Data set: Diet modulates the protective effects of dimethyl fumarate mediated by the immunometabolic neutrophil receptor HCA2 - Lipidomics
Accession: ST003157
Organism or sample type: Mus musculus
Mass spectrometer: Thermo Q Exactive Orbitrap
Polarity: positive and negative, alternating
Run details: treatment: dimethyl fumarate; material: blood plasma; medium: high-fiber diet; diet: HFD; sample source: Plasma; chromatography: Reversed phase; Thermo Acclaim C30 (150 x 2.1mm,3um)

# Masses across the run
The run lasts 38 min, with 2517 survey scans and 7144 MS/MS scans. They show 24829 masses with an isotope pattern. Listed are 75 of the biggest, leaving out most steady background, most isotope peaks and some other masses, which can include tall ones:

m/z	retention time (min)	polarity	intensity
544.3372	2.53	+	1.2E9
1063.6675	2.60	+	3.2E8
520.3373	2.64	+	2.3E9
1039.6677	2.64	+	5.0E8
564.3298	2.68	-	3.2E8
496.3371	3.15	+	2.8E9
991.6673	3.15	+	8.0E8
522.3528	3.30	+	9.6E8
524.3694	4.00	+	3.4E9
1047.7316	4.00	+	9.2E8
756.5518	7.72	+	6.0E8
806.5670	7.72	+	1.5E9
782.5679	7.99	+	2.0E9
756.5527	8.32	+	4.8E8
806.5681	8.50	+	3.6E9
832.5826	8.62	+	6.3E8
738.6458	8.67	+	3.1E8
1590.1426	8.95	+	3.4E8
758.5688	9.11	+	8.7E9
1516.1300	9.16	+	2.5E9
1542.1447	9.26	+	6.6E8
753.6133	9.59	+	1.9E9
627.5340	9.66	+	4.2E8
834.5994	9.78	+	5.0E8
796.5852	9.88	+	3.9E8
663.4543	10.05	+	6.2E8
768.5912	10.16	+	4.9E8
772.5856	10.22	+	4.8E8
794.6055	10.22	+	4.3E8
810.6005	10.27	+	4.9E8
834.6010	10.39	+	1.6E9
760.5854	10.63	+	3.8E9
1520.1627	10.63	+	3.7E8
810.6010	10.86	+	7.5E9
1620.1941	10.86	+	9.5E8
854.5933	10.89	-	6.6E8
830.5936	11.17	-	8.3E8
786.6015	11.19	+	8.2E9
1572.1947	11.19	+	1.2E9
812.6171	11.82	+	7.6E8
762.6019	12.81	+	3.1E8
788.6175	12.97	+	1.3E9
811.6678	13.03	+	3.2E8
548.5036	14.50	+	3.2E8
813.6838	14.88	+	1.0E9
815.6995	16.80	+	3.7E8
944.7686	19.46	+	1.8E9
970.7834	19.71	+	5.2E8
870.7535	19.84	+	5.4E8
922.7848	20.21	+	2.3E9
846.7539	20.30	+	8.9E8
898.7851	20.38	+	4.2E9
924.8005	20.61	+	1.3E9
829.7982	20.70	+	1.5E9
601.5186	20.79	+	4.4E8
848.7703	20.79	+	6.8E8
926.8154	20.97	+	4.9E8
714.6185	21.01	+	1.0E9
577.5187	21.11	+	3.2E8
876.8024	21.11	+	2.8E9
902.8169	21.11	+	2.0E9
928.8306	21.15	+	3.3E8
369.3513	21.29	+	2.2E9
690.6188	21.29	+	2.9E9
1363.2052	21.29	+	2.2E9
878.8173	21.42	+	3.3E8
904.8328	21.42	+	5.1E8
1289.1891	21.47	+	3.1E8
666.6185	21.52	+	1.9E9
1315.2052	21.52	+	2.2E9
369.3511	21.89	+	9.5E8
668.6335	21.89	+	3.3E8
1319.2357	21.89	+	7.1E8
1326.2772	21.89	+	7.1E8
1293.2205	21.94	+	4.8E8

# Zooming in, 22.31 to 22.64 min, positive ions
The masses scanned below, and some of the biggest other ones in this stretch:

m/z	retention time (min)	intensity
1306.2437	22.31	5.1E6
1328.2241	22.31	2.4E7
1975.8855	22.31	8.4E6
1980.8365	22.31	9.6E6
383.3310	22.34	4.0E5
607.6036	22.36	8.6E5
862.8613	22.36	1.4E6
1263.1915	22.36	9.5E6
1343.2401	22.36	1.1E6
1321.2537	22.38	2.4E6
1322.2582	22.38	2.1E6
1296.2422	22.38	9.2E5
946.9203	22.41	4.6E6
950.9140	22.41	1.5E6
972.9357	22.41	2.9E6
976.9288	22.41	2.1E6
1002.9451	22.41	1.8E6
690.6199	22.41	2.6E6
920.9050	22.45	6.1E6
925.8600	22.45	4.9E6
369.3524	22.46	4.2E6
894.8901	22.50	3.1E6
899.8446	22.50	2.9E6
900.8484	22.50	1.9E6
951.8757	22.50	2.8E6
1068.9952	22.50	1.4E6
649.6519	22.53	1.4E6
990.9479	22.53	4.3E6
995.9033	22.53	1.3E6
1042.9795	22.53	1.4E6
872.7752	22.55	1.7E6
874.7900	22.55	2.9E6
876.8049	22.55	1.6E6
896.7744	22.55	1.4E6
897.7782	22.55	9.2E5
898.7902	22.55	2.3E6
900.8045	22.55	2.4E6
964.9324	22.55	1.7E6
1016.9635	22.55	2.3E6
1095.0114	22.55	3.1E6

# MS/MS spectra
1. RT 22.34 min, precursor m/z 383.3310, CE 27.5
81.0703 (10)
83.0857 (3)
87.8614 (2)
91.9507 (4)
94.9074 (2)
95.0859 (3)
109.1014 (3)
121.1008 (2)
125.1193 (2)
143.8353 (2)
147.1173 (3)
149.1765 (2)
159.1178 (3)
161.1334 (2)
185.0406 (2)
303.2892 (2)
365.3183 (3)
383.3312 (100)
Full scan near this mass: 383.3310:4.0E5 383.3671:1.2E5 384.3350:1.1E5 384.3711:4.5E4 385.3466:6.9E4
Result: Ion formula C27H43O+; adduct and structure open. Estimated probability 0.92. Class: Steroids and steroid derivatives.
Candidates, with the chance of each:
  0.13 20,22-dihydroxycholesterol, CC(C)CCC(O)C(C)(O)C1CCC2C3CC=C4CC(O)CCC4(C)C3CCC21C as [M+H-2H2O]+
  0.06 24-Dehydroprevitamin D3, CC(C)=CCCC(C)C1CCC2C(C=CC3=C(C)CCC(O)C3)=CCCC21C as [M+H]+
  0.04 25-epoxycholesterol, CC(CCC1OC1(C)C)C1CCC2C3CC=C4CC(O)CCC4(C)C3CCC12C as [M+H-H2O]+
  0.03 CC1=C(C)C1CC(C)C1CCC2C3CC=C4CC(O)CCC4(C)C3CCC12C as [M+H]+
  0.74 none of these
Peaks:
  383.3312 = C27H43O+ (precursor)
  365.3183 = C27H41+ (loss of H2O)
  161.1334 = C12H17+
  159.1178 = C12H15+
  147.1173 = C11H15+
  121.1008 = C9H13+
  109.1014 = C8H13+
  95.0859 = C7H11+
  83.0857 = C6H11+
  81.0703 = C6H9+

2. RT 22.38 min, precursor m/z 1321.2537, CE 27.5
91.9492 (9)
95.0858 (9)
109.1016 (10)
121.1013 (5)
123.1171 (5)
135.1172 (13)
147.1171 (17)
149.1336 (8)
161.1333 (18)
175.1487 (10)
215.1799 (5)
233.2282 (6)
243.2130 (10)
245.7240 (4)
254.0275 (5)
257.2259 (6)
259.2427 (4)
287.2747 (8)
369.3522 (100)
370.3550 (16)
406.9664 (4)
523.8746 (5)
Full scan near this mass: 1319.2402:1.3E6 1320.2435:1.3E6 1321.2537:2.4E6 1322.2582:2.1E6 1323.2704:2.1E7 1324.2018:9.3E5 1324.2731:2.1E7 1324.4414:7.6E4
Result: Low-mass fragments fit 161.1333 C12H17+, 149.1336 C11H17+, 147.1171 C11H15+, 135.1172 C10H15+, 109.1016 C8H13+, 95.0858 C7H11+. Formula: undetermined. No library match.

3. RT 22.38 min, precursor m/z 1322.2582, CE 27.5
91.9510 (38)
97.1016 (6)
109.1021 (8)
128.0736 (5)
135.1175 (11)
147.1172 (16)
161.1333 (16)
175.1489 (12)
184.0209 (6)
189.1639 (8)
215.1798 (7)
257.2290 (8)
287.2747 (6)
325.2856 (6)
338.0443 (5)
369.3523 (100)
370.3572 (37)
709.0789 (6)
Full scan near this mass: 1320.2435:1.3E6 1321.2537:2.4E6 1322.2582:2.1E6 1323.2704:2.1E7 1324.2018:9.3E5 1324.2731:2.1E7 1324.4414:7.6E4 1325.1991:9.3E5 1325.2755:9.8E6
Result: Low-mass fragments fit 161.1333 C12H17+, 147.1172 C11H15+, 135.1175 C10H15+, 109.1021 C8H13+, 97.1016 C7H13+. Formula: undetermined. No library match.

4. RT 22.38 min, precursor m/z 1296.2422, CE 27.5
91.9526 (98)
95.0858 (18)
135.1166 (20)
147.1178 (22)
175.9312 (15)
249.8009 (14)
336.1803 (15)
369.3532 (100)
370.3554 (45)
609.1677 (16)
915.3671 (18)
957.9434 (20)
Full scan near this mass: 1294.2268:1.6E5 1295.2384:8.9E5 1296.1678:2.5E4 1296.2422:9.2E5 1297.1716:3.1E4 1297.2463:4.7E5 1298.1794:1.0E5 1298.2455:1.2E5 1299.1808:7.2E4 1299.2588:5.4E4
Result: Low-mass fragments fit 147.1178 C11H15+, 95.0858 C7H11+. Formula: undetermined. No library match.

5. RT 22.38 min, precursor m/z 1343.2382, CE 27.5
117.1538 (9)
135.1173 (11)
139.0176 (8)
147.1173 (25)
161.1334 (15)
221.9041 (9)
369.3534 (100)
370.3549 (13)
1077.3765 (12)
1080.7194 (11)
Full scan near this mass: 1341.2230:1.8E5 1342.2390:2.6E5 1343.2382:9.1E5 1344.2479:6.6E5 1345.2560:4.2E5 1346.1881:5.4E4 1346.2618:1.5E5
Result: Low-mass fragments fit 161.1334 C12H17+, 147.1173 C11H15+, 135.1173 C10H15+. Formula: undetermined. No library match.

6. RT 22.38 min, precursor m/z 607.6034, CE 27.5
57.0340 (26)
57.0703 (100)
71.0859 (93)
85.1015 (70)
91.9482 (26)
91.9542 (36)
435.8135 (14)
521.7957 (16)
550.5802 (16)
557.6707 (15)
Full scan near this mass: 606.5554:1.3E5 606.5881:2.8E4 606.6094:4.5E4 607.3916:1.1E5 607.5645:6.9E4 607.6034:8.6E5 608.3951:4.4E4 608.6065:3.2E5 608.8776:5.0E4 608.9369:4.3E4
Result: Low-mass fragments fit 85.1015 C6H13+, 71.0859 C5H11+, 57.0703 C4H9+, 57.0340 C3H5O+. Candidate ion formulas, none certain: C40H79O3+, score 0.49. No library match.

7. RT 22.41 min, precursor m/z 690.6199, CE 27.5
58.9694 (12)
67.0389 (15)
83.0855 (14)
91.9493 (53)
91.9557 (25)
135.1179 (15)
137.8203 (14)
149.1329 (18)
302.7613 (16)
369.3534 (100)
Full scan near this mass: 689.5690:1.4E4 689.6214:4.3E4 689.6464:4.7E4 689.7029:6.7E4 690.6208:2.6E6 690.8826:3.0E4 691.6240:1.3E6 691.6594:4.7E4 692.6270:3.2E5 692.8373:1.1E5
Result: CE 20:4, C47H76O2, [M+NH4]+; cholesteryl ester by its class-specific fragments. Double-bond position and branching are not determined.
Peaks:
  369.3534 = C27H45+
  149.1329 = C11H17+
  135.1179 = C10H15+
  83.0855 = C6H11+

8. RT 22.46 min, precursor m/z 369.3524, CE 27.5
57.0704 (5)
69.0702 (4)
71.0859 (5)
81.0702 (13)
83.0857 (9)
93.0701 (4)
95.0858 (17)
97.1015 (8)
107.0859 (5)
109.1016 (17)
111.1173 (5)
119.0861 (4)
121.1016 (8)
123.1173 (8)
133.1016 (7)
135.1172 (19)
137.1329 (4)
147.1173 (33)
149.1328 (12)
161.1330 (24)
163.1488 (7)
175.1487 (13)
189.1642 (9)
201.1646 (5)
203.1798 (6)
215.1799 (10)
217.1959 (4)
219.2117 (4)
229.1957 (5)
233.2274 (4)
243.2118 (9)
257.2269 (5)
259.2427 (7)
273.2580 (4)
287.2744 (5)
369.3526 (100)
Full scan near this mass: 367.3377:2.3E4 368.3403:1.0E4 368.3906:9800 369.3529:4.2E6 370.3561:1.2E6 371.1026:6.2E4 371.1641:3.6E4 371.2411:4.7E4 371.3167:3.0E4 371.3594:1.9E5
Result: Ion formula C27H45+; adduct and structure open. Estimated probability 1.00. Class: Steroids and steroid derivatives.
Peaks:
  369.3526 = C27H45+ (precursor)
  287.2744 = C21H35+ (loss of C6H10)
  273.2580 = C20H33+ (loss of C7H12)
  259.2427 = C19H31+
  257.2269 = C19H29+
  243.2118 = C18H27+
  233.2274 = C17H29+
  229.1957 = C17H25+
  219.2117 = C16H27+
  217.1959 = C16H25+
  215.1799 = C16H23+
  203.1798 = C15H23+
  201.1646 = C15H21+
  189.1642 = C14H21+
  175.1487 = C13H19+
  163.1488 = C12H19+
  161.1330 = C12H17+
  149.1328 = C11H17+
  147.1173 = C11H15+
  137.1329 = C10H17+
  135.1172 = C10H15+
  133.1016 = C10H13+
  123.1173 = C9H15+
  121.1016 = C9H13+
  119.0861 = C9H11+
  111.1173 = C8H15+
  109.1016 = C8H13+
  107.0859 = C8H11+
  97.1015 = C7H13+
  95.0858 = C7H11+
  93.0701 = C7H9+
  83.0857 = C6H11+
  81.0702 = C6H9+
  71.0859 = C5H11+
  69.0702 = C5H9+
  57.0704 = C4H9+

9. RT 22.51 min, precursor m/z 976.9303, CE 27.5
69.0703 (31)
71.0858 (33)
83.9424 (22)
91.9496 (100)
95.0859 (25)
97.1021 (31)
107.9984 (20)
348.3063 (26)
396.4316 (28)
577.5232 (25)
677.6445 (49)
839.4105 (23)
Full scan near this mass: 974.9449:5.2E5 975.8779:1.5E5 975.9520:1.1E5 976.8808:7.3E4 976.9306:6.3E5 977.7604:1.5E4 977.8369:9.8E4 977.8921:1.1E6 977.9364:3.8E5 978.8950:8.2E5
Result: Best ion formula, uncertain: C62H122NO6+. Estimated probability 0.71.
Peaks:
  677.6445 = C44H85O4+
  577.5232 = C37H69O4+
  97.1021 = C7H13+
  95.0859 = C7H11+
  71.0858 = C5H11+
  69.0703 = C5H9+

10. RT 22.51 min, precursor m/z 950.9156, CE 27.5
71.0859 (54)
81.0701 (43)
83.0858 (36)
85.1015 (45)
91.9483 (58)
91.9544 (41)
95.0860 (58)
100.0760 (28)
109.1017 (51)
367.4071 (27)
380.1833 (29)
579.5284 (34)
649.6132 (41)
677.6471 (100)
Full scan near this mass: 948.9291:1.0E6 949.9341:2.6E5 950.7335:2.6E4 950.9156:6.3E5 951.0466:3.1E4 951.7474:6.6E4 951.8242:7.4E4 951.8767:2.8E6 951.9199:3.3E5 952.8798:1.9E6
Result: Best ion formula, uncertain: C60H120NO6+. Estimated probability 0.54.
Peaks:
  677.6471 = C44H85O4+
  649.6132 = C42H81O4+
  109.1017 = C8H13+
  95.0860 = C7H11+
  85.1015 = C6H13+
  83.0858 = C6H11+
  81.0701 = C6H9+
  71.0859 = C5H11+

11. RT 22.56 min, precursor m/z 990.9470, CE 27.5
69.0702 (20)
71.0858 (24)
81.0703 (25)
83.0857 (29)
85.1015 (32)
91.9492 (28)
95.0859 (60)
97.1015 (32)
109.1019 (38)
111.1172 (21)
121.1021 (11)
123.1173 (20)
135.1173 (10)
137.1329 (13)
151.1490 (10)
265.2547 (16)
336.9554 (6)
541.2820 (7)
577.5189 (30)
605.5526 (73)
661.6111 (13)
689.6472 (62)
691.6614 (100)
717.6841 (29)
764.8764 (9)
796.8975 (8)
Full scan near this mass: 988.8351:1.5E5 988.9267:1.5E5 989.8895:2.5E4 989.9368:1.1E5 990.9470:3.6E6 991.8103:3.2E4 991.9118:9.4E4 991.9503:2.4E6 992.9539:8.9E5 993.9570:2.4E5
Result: [M+NH4]+ of TG 60:1, C63H120O6 (rule-based lipid annotation). Sum composition; the individual chains are not resolved.
Peaks:
  717.6841 = C47H89O4+
  691.6614 = C45H87O4+
  689.6472 = C45H85O4+
  661.6111 = C43H81O4+
  605.5526 = C39H73O4+
  577.5189 = C37H69O4+
  265.2547 = C18H33O+
  151.1490 = C11H19+
  137.1329 = C10H17+
  135.1173 = C10H15+
  123.1173 = C9H15+
  121.1021 = C9H13+
  111.1172 = C8H15+
  109.1019 = C8H13+
  97.1015 = C7H13+
  95.0859 = C7H11+
  85.1015 = C6H13+
  83.0857 = C6H11+
  81.0703 = C6H9+
  71.0858 = C5H11+
  69.0702 = C5H9+

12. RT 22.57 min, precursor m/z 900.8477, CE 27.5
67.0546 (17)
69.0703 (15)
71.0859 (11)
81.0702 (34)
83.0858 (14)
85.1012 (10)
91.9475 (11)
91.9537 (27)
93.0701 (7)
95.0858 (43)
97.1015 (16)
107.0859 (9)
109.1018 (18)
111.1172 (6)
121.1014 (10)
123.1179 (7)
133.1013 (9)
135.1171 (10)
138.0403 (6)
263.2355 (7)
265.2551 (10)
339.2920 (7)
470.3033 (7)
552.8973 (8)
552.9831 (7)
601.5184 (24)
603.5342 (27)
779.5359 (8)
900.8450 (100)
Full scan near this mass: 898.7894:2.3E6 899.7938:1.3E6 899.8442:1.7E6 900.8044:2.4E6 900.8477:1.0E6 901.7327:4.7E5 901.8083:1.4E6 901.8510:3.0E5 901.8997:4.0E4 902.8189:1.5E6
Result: Low-mass fragments fit 135.1171 C10H15+, 123.1179 C9H15+, 121.1014 C9H13+, 111.1172 C8H15+, 109.1018 C8H13+, 107.0859 C8H11+, 97.1015 C7H13+, 95.0858 C7H11+, 93.0701 C7H9+, 85.1012 C6H13+, 83.0858 C6H11+, 81.0702 C6H9+, 71.0859 C5H11+, 69.0703 C5H9+, 67.0546 C5H7+. Formula: undetermined. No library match. The spectrum may be mixed.

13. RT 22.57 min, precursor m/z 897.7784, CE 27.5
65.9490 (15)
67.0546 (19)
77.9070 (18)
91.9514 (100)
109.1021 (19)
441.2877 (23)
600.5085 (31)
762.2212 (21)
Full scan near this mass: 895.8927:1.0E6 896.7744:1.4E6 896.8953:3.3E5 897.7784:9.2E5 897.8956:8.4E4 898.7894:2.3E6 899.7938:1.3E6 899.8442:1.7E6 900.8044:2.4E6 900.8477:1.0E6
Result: Best ion formula, uncertain: C57H102NO6+. What was isolated is the M+1 isotope of that ion.

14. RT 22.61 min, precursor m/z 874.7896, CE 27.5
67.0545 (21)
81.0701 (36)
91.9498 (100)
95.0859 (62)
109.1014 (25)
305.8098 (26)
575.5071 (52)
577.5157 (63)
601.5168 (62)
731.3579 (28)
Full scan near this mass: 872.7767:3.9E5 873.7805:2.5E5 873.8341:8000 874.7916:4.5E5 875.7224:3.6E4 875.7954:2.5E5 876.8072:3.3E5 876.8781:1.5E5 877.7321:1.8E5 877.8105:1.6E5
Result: [M+NH4]+ of TG 52:3, C55H100O6 (rule-based lipid annotation). Sum composition; the individual chains are not resolved.
Peaks:
  601.5168 = C39H69O4+
  575.5071 = C37H67O4+
  109.1014 = C8H13+
  95.0859 = C7H11+
  81.0701 = C6H9+
  67.0545 = C5H7+

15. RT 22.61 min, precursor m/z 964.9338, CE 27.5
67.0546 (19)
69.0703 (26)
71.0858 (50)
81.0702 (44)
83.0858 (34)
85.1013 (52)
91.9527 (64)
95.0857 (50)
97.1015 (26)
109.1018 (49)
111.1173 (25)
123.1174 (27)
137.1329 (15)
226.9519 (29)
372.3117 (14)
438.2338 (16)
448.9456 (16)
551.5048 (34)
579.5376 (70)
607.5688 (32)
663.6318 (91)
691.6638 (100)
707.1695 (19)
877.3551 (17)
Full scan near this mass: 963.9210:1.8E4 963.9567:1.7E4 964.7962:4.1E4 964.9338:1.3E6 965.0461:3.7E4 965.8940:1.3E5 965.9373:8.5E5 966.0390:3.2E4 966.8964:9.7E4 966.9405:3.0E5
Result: Best ion formula, uncertain: C61H122NO6+.
Peaks:
  691.6638 = C45H87O4+
  663.6318 = C43H83O4+
  607.5688 = C39H75O4+
  579.5376 = C37H71O4+
  551.5048 = C35H67O4+
  372.3117 = C21H42NO4+
  137.1329 = C10H17+
  123.1174 = C9H15+
  111.1173 = C8H15+
  109.1018 = C8H13+
  97.1015 = C7H13+
  95.0857 = C7H11+
  85.1013 = C6H13+
  83.0858 = C6H11+
  81.0702 = C6H9+
  71.0858 = C5H11+
  69.0703 = C5H9+
  67.0546 = C5H7+

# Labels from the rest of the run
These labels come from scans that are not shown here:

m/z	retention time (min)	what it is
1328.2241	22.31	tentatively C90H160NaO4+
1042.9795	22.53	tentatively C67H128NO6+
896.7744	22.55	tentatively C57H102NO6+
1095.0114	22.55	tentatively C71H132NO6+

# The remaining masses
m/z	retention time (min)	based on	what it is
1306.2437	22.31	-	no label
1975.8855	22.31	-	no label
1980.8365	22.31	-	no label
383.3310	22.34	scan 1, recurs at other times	C27H43O+ (perhaps background, or a peak's tail)
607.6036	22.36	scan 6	no label
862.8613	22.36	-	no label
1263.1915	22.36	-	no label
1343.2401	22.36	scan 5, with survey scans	probably an isotope peak of 1342.2400
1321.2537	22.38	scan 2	no label
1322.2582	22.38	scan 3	no label
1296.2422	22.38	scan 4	no label
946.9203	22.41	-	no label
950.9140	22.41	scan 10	tentatively C60H120NO6+
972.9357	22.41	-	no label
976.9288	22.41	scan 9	tentatively C62H122NO6+
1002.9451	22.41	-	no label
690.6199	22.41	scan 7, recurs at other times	CE 20:4, C47H76O2 [M+NH4]+ (perhaps background, or a peak's tail)
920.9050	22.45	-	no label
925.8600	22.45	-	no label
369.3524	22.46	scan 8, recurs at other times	C27H45+ (perhaps background, or a peak's tail)
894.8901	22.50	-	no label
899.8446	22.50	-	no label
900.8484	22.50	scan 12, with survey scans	probably an isotope peak of 899.8446
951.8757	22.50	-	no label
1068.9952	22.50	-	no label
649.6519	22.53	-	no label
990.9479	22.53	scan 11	TG 60:1, C63H120O6 [M+NH4]+
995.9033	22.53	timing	probably [M+Na]+ of the molecule that gives 990.9479 (TG 60:1)
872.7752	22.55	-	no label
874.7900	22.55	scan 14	TG 52:3, C55H100O6 [M+NH4]+
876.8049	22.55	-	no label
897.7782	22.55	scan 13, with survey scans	probably an isotope peak of 896.7744
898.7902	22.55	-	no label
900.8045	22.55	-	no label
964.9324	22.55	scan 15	tentatively C61H122NO6+
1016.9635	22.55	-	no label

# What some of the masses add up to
- At 22.53 min, 2 masses probably come from one molecule, TG 60:1 (C63H120O6): 990.9479 [M+NH4]+ and 995.9033 [M+Na]+.